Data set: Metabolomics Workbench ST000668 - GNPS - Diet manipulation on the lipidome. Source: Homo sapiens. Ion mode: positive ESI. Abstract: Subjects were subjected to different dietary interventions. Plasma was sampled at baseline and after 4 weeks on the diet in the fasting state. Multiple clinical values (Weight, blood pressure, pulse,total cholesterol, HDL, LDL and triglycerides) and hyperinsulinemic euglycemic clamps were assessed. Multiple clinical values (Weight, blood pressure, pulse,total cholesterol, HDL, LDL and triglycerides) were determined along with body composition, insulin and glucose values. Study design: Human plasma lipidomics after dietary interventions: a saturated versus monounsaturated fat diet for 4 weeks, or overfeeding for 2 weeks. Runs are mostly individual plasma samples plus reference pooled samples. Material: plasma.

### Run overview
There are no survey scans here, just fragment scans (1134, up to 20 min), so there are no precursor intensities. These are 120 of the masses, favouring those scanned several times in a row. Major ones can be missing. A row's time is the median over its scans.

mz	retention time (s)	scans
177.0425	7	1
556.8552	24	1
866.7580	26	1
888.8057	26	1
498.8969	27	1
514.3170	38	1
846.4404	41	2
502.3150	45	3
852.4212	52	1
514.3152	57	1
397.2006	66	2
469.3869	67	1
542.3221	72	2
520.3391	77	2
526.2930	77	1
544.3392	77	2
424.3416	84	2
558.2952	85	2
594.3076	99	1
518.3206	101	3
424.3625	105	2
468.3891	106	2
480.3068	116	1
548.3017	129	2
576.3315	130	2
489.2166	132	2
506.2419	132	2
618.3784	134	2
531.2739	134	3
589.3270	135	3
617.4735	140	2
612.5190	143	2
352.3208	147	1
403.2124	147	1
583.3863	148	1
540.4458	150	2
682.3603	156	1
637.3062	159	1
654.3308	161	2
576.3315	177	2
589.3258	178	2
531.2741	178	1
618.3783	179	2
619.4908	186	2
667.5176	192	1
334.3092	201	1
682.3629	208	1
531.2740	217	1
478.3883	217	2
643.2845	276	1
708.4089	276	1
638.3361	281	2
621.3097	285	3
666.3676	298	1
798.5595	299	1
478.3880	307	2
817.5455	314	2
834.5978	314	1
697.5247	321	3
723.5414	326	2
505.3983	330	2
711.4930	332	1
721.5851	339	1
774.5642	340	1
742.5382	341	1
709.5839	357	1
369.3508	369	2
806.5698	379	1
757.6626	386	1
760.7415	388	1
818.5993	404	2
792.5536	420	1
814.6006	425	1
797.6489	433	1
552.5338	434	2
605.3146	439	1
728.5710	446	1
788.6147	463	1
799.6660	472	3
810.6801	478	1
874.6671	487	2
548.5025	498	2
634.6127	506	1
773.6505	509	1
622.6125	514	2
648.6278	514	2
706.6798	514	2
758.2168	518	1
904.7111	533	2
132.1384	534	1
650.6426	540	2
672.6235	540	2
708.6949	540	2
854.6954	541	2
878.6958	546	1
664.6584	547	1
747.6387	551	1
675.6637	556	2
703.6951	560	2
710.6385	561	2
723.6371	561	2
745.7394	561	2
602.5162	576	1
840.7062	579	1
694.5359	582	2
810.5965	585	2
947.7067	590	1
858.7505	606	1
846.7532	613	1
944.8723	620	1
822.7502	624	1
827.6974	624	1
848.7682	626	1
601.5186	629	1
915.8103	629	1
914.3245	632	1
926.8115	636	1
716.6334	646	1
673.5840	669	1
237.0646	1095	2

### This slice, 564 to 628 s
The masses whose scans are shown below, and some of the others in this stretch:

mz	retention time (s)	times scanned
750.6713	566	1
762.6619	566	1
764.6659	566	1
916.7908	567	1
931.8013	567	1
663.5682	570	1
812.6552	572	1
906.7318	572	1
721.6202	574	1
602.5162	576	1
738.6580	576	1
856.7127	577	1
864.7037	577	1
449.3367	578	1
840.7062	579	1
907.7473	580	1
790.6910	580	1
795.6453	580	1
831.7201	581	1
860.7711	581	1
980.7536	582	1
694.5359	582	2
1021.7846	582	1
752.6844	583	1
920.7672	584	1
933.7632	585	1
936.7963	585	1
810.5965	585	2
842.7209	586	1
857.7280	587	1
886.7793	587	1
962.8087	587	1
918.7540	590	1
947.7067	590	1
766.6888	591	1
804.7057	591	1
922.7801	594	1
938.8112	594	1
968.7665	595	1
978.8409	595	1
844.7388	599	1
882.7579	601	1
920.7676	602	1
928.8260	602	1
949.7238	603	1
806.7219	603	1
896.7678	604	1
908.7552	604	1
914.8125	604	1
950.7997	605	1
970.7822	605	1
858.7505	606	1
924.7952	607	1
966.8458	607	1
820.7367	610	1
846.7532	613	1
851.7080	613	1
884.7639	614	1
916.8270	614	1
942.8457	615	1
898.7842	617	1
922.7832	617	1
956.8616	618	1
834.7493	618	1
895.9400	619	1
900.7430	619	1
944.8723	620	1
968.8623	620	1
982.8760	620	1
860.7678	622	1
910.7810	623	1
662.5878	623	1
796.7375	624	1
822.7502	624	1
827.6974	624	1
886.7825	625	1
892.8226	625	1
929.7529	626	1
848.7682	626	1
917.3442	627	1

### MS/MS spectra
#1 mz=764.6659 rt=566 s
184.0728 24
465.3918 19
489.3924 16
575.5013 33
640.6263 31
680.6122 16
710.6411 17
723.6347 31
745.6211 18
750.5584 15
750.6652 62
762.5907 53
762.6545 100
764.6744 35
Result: Ion formula probably C47H88NO6+. The selected precursor is its M+2 isotope peak.

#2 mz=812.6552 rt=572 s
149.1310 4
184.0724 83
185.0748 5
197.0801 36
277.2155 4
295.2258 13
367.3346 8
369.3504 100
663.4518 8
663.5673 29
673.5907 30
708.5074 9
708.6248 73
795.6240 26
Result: Formula only (level 4): ion C47H91NO7P+; adduct uncertain.
Assigned peaks:
795.6240 = C47H88O7P+ loss of NH3
369.3504 = C27H45+
367.3346 = C27H43+
295.2258 = C18H31O3+
197.0801 = C10H13O4+
184.0724 = C5H15NO4P+

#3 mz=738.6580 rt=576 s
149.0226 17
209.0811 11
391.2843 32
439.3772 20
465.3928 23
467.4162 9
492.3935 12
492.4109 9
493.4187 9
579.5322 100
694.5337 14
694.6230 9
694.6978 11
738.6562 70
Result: Lipid: TG 42:1 (C45H84O6, [M+NH4]+).
Assigned peaks:
738.6562 = C45H88NO6+ (precursor)
579.5322 = C37H71O4+
465.3928 = C29H53O4+
439.3772 = C27H51O4+
391.2843 = C24H39O4+
209.0811 = C11H13O4+
149.0226 = C8H5O3+

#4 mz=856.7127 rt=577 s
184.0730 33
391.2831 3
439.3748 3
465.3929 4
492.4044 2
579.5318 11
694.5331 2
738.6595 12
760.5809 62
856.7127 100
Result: Lipid: PC O-42:2 (C50H98NO7P, [M+H]+).
Assigned peaks:
856.7127 = C50H99NO7P+ (precursor)
579.5318 = C37H71O4+
465.3929 = C29H53O4+
439.3748 = C27H51O4+
391.2831 = C24H39O4+
184.0730 = C5H15NO4P+

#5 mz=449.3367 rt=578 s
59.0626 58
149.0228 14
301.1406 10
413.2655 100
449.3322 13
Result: Ion formula probably C24H50O5P+. Possibly formed in the source. Much of the strong signal is not assigned to this ion.

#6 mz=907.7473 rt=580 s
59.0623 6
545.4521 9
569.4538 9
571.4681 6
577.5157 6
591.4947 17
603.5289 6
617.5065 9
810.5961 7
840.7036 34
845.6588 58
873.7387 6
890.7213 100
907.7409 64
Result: Ion formula probably C57H99N2O6+. Another ion of the same compound would help confirm this.
Assigned peaks:
907.7409 = C57H99N2O6+ (precursor)
890.7213 = C57H96NO6+ loss of NH3
840.7036 = C53H94NO6+ loss of C4H5N
603.5289 = C34H71N2O6+
591.4947 = C37H67O5+

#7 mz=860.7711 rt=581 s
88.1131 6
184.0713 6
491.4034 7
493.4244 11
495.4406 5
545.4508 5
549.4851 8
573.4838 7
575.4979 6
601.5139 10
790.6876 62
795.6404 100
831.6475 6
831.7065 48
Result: Ion formula probably C54H102NO6+. Much of the strong signal is not assigned to this ion.

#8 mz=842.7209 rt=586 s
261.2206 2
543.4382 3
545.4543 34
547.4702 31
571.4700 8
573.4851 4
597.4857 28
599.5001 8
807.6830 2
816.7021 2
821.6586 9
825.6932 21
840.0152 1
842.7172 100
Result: Lipid: TG 50:5 (C53H92O6, [M+NH4]+).
Assigned peaks:
842.7172 = C53H96NO6+ (precursor)
825.6932 = C53H93O6+ loss of NH3
816.7021 = C51H94NO6+ loss of C2H2
807.6830 = C53H91O5+ loss of H2O + NH3
599.5001 = C39H67O4+
597.4857 = C39H65O4+
573.4851 = C37H65O4+
571.4700 = C37H63O4+
547.4702 = C35H63O4+
545.4543 = C35H61O4+
543.4382 = C35H59O4+
261.2206 = C18H29O+

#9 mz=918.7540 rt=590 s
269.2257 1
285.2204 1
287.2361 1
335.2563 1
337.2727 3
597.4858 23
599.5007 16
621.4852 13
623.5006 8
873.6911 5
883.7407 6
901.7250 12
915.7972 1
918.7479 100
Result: The ion is C59H100NO6+.
Assigned peaks:
918.7479 = C59H100NO6+ (precursor)
901.7250 = C59H97O6+ loss of NH3
883.7407 = C59H97NO4+•
873.6911 = C57H93O6+ loss of C2H7N
623.5006 = C41H67O4+
621.4852 = C41H65O4+
599.5007 = C39H67O4+
597.4858 = C39H65O4+
337.2727 = C21H37O3+
287.2361 = C20H31O+

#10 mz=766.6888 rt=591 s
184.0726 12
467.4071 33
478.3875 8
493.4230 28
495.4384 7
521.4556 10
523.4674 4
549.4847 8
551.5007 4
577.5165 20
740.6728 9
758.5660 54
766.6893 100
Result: triacylglycerol; TG 44:1; C47H88O6; [M+NH4]+. Sum composition; the individual chains are not resolved.
Assigned peaks:
766.6893 = C47H92NO6+ (precursor)
740.6728 = C45H90NO6+ loss of C2H2
577.5165 = C37H69O4+
551.5007 = C35H67O4+
549.4847 = C35H65O4+
521.4556 = C33H61O4+
495.4384 = C31H59O4+
493.4230 = C31H57O4+
467.4071 = C29H55O4+

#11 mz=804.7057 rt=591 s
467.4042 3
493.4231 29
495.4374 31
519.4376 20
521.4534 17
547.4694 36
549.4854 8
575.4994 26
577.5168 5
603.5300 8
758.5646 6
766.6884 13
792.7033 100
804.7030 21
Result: The ion is C50H94NO6+.
Assigned peaks:
804.7030 = C50H94NO6+ (precursor)
766.6884 = C47H92NO6+ loss of C3H2
603.5300 = C39H71O4+
577.5168 = C37H69O4+
575.4994 = C37H67O4+
549.4854 = C35H65O4+
547.4694 = C35H63O4+
521.4534 = C33H61O4+
519.4376 = C33H59O4+
495.4374 = C31H59O4+
493.4231 = C31H57O4+

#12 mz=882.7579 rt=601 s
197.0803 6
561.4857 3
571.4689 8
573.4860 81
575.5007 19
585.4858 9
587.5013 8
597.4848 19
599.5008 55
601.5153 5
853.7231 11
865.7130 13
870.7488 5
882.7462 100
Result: Lipid: TG 53:6 (C56H96O6, [M+NH4]+).
Assigned peaks:
882.7462 = C56H100NO6+ (precursor)
853.7231 = C55H97O6+ loss of CH3N
601.5153 = C39H69O4+
599.5008 = C39H67O4+
597.4848 = C39H65O4+
587.5013 = C38H67O4+
585.4858 = C38H65O4+
575.5007 = C37H67O4+
573.4860 = C37H65O4+
571.4689 = C37H63O4+
561.4857 = C36H65O4+
197.0803 = C10H13O4+

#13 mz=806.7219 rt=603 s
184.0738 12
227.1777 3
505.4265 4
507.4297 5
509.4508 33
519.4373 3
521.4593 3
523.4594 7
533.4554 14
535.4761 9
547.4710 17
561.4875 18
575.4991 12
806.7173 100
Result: The ion is best explained as C50H96NO6+.
Assigned peaks:
806.7173 = C50H96NO6+ (precursor)
575.4991 = C37H67O4+
561.4875 = C36H65O4+
547.4710 = C35H63O4+
533.4554 = C34H61O4+
519.4373 = C33H59O4+
507.4297 = C31H57NO4+•
505.4265 = C32H57O4+
227.1777 = C17H23+

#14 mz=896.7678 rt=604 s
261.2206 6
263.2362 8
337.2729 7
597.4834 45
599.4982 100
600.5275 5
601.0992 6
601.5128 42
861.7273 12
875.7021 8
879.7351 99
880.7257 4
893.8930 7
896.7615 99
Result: [M+NH4]+ of TG 54:6, C57H98O6 (rule-based lipid annotation).
Assigned peaks:
896.7615 = C57H102NO6+ (precursor)
861.7273 = C57H97O5+ loss of H2O + NH3
599.4982 = C39H67O4+
597.4834 = C39H65O4+
337.2729 = C21H37O3+
263.2362 = C18H31O+
261.2206 = C18H29O+

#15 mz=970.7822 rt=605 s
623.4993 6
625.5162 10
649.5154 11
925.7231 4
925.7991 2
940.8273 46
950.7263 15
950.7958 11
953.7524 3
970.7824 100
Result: Level 3: TG 60:11 | C63H100O6 | [M+NH4]+.
Assigned peaks:
970.7824 = C63H104NO6+ (precursor)
953.7524 = C63H101O6+ loss of NH3
925.7231 = C61H97O6+ loss of C2H7N
649.5154 = C43H69O4+
625.5162 = C41H69O4+
623.4993 = C41H67O4+

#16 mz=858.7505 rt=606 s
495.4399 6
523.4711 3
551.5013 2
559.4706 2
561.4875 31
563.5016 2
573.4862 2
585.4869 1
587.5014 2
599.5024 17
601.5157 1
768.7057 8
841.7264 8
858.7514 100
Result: The ion is C54H100NO6+.
Assigned peaks:
858.7514 = C54H100NO6+ (precursor)
841.7264 = C54H97O6+ loss of NH3
768.7057 = C47H94NO6+ loss of C7H6
599.5024 = C39H67O4+
587.5014 = C38H67O4+
573.4862 = C37H65O4+
563.5016 = C36H67O4+
561.4875 = C36H65O4+
559.4706 = C36H63O4+
551.5013 = C35H67O4+
523.4711 = C33H63O4+
495.4399 = C31H59O4+

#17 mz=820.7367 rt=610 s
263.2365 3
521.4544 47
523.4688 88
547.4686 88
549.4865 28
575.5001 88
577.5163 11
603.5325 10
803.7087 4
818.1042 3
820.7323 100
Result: triacylglycerol; TG 48:2; C51H94O6; [M+NH4]+.
Assigned peaks:
820.7323 = C51H98NO6+ (precursor)
803.7087 = C51H95O6+ loss of NH3
603.5325 = C39H71O4+
577.5163 = C37H69O4+
575.5001 = C37H67O4+
549.4865 = C35H65O4+
547.4686 = C35H63O4+
523.4688 = C33H63O4+
521.4544 = C33H61O4+

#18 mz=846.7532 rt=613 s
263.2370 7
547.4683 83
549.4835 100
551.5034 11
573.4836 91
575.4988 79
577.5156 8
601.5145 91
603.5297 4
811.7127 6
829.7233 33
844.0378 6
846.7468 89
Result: Lipid: TG 50:3 (C53H96O6, [M+NH4]+).
Assigned peaks:
846.7468 = C53H100NO6+ (precursor)
829.7233 = C53H97O6+ loss of NH3
811.7127 = C53H95O5+ loss of H2O + NH3
601.5145 = C39H69O4+
577.5156 = C37H69O4+
575.4988 = C37H67O4+
573.4836 = C37H65O4+
551.5034 = C35H67O4+
549.4835 = C35H65O4+
547.4683 = C35H63O4+
263.2370 = C18H31O+

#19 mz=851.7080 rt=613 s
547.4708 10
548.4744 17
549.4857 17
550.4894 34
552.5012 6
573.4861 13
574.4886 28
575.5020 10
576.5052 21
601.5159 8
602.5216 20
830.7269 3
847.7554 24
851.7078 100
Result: Comes out with scan 18, and together they fit one molecule, C53H96O6, as [M+NH4]+ there and [M+Na]+ here. The ion is then C53H96NaO6+.

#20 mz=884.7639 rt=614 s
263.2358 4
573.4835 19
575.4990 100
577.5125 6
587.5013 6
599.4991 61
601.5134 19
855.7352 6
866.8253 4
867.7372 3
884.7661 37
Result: [M+NH4]+ of TG 53:5, C56H98O6 (rule-based lipid annotation).
Assigned peaks:
884.7661 = C56H102NO6+ (precursor)
599.4991 = C39H67O4+
587.5013 = C38H67O4+
575.4990 = C37H67O4+
573.4835 = C37H65O4+

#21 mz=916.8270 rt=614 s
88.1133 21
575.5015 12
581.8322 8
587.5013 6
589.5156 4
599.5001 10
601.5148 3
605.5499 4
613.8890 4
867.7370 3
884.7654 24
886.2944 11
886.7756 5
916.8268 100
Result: Ion formula probably C58H110NO6+. A better scan would help confirm this.

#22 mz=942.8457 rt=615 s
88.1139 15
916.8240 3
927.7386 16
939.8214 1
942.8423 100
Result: Ion formula probably C60H112NO6+. A better scan would help confirm this.

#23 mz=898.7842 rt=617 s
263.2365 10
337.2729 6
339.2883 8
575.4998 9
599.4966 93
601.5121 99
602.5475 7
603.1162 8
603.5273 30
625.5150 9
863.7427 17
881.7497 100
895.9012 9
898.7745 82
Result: Level 4: C57H104NO6+.
Assigned peaks:
898.7745 = C57H104NO6+ (precursor)
863.7427 = C57H99O5+ loss of H2O + NH3
625.5150 = C41H69O4+
602.5475 = C39H72NO3+
575.4998 = C37H67O4+
339.2883 = C21H39O3+
337.2729 = C21H37O3+
263.2365 = C18H31O+

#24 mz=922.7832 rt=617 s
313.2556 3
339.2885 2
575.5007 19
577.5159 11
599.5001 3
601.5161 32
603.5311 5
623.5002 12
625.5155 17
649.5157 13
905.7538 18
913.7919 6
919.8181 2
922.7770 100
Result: triacylglycerol; TG 56:7; C59H100O6; [M+NH4]+.
Assigned peaks:
922.7770 = C59H104NO6+ (precursor)
905.7538 = C59H101O6+ loss of NH3
649.5157 = C43H69O4+
625.5155 = C41H69O4+
623.5002 = C41H67O4+
603.5311 = C39H71O4+
601.5161 = C39H69O4+
599.5001 = C39H67O4+
577.5159 = C37H69O4+
575.5007 = C37H67O4+
339.2885 = C21H39O3+

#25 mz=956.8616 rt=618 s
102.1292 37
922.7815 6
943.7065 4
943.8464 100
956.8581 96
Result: Ion formula probably C61H114NO6+. A better scan would help confirm this.

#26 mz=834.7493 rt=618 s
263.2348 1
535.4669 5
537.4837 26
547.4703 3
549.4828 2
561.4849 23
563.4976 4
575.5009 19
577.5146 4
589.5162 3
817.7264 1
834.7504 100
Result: Level 3: TG 49:2 | C52H96O6 | [M+NH4]+. Only the total of carbons and double bonds is known.
Assigned peaks:
834.7504 = C52H100NO6+ (precursor)
817.7264 = C52H97O6+ loss of NH3
589.5162 = C38H69O4+
577.5146 = C37H69O4+
575.5009 = C37H67O4+
561.4849 = C36H65O4+
547.4703 = C35H63O4+
537.4837 = C34H65O4+

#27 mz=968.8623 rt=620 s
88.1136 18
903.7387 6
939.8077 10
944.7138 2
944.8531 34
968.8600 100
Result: Ion formula probably C62H114NO6+. A better scan would help confirm this.

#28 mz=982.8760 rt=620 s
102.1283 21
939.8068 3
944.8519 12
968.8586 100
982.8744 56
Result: Ion formula probably C63H116NO6+. A better scan would help confirm this.
Assigned peaks:
982.8744 = C63H116NO6+ (precursor)
968.8586 = C62H114NO6+ loss of CH2

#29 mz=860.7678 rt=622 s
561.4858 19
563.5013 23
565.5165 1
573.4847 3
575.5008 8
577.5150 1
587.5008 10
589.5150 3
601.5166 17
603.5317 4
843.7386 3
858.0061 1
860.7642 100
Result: [M+NH4]+ of TG 51:3, C54H98O6 (rule-based lipid annotation).
Assigned peaks:
860.7642 = C54H102NO6+ (precursor)
843.7386 = C54H99O6+ loss of NH3
603.5317 = C39H71O4+
601.5166 = C39H69O4+
589.5150 = C38H69O4+
587.5008 = C38H67O4+
577.5150 = C37H69O4+
575.5008 = C37H67O4+
573.4847 = C37H65O4+
565.5165 = C36H69O4+
563.5013 = C36H67O4+
561.4858 = C36H65O4+

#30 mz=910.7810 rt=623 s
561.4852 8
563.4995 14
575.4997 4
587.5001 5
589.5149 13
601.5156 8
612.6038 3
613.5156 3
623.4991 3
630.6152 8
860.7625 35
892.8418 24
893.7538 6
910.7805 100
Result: The ion is C58H104NO6+. Likely class: Glycerolipids.
Assigned peaks:
910.7805 = C58H104NO6+ (precursor)
893.7538 = C58H101O6+ loss of NH3
630.6152 = C42H80NO2+
623.4991 = C41H67O4+
613.5156 = C40H69O4+
601.5156 = C39H69O4+
589.5149 = C38H69O4+
587.5001 = C38H67O4+
575.4997 = C37H67O4+
563.4995 = C36H67O4+
561.4852 = C36H65O4+

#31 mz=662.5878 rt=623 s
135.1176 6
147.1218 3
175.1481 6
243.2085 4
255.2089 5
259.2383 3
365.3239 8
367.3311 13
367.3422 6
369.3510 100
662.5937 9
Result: cholesteryl ester; CE 18:4; C45H72O2; [M+NH4]+.
Assigned peaks:
369.3510 = C27H45+
255.2089 = C19H27+
175.1481 = C13H19+

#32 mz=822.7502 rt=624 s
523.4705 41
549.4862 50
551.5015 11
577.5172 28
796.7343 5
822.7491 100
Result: Lipid: TG 48:1 (C51H96O6, [M+NH4]+).
Assigned peaks:
822.7491 = C51H100NO6+ (precursor)
796.7343 = C49H98NO6+ loss of C2H2
577.5172 = C37H69O4+
551.5015 = C35H67O4+
549.4862 = C35H65O4+
523.4705 = C33H63O4+

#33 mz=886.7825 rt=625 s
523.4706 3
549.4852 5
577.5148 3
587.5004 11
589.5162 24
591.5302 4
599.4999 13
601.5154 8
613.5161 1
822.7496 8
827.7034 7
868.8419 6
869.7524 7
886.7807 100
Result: The ion is C56H104NO6+.
Assigned peaks:
886.7807 = C56H104NO6+ (precursor)
869.7524 = C56H101O6+ loss of NH3
822.7496 = C51H100NO6+ loss of C5H4
613.5161 = C40H69O4+
601.5154 = C39H69O4+
599.4999 = C39H67O4+
591.5302 = C38H71O4+
589.5162 = C38H69O4+
587.5004 = C38H67O4+
577.5148 = C37H69O4+
549.4852 = C35H65O4+
523.4706 = C33H63O4+

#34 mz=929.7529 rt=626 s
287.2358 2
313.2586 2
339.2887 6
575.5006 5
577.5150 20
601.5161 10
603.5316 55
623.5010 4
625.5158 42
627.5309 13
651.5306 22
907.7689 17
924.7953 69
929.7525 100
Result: The ion is C59H102NaO6+. Another ion of the same compound would help confirm this.
Assigned peaks:
929.7525 = C59H102NaO6+ (precursor)
339.2887 = C21H39O3+

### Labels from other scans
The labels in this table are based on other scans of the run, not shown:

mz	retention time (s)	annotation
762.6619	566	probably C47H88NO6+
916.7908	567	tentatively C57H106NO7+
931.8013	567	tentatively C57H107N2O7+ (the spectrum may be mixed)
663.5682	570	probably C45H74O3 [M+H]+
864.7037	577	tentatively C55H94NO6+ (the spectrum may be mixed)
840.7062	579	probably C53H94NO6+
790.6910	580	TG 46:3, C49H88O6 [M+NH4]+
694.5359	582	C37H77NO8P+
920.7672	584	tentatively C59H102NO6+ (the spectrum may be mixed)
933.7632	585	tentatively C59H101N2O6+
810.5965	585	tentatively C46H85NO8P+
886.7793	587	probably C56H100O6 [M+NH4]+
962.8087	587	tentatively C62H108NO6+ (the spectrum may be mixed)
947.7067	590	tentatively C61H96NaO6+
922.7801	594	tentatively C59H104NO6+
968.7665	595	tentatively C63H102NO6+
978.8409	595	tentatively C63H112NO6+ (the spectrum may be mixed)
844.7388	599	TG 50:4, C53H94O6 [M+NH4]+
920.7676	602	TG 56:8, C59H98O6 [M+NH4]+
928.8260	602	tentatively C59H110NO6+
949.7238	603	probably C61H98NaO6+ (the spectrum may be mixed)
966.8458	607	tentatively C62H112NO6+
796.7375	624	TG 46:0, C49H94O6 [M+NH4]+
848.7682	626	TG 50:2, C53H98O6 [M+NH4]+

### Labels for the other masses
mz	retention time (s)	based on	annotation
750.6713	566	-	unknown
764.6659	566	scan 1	perhaps an isotope peak of C47H88NO6+
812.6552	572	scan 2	C47H91NO7P+
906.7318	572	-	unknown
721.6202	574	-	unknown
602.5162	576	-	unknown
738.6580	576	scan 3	TG 42:1, C45H84O6 [M+NH4]+
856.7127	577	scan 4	PC O-42:2, C50H98NO7P [M+H]+
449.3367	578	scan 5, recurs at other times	tentatively C24H50O5P+ (the spectrum may be mixed) (perhaps background, or a peak's tail)
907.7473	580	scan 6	tentatively C57H99N2O6+
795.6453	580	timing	probably [M+Na]+ of the molecule that gives 790.6910 (TG 46:3)
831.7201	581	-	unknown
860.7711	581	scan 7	tentatively C54H102NO6+ (the spectrum may be mixed)
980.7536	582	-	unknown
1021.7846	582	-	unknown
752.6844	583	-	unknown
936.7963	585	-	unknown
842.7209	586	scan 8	TG 50:5, C53H92O6 [M+NH4]+
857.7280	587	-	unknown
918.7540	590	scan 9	C59H100NO6+
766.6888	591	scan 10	TG 44:1, C47H88O6 [M+NH4]+
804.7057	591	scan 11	C50H94NO6+
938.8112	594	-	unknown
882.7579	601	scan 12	TG 53:6, C56H96O6 [M+NH4]+
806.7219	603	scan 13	C50H96NO6+
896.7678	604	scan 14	TG 54:6, C57H98O6 [M+NH4]+
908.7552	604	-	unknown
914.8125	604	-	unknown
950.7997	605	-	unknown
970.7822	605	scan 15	TG 60:11, C63H100O6 [M+NH4]+
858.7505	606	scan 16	C54H100NO6+
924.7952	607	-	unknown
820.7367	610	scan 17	TG 48:2, C51H94O6 [M+NH4]+
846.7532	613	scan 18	TG 50:3, C53H96O6 [M+NH4]+
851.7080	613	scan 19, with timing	probably [M+Na]+ of the molecule that gives 846.7532 (TG 50:3)
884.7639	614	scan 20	TG 53:5, C56H98O6 [M+NH4]+
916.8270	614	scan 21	tentatively C58H110NO6+
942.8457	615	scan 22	tentatively C60H112NO6+
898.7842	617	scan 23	C57H104NO6+
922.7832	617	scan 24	TG 56:7, C59H100O6 [M+NH4]+
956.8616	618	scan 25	tentatively C61H114NO6+
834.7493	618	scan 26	TG 49:2, C52H96O6 [M+NH4]+
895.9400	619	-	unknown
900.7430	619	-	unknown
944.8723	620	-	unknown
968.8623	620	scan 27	tentatively C62H114NO6+
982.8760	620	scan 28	tentatively C63H116NO6+
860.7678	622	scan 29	TG 51:3, C54H98O6 [M+NH4]+
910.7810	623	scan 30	C58H104NO6+
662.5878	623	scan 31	CE 18:4, C45H72O2 [M+NH4]+
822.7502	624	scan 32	TG 48:1, C51H96O6 [M+NH4]+
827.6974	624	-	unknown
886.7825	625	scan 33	C56H104NO6+
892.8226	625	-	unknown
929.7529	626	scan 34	probably C59H102NaO6+
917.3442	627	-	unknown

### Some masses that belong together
- At 580 s, 2 masses probably come from one molecule, TG 46:3 (C49H88O6): 790.6910 [M+NH4]+ and 795.6453 [M+Na]+.
- At 613 s, 2 masses probably come from one molecule, TG 50:3 (C53H96O6): 846.7532 [M+NH4]+ and 851.7080 [M+Na]+.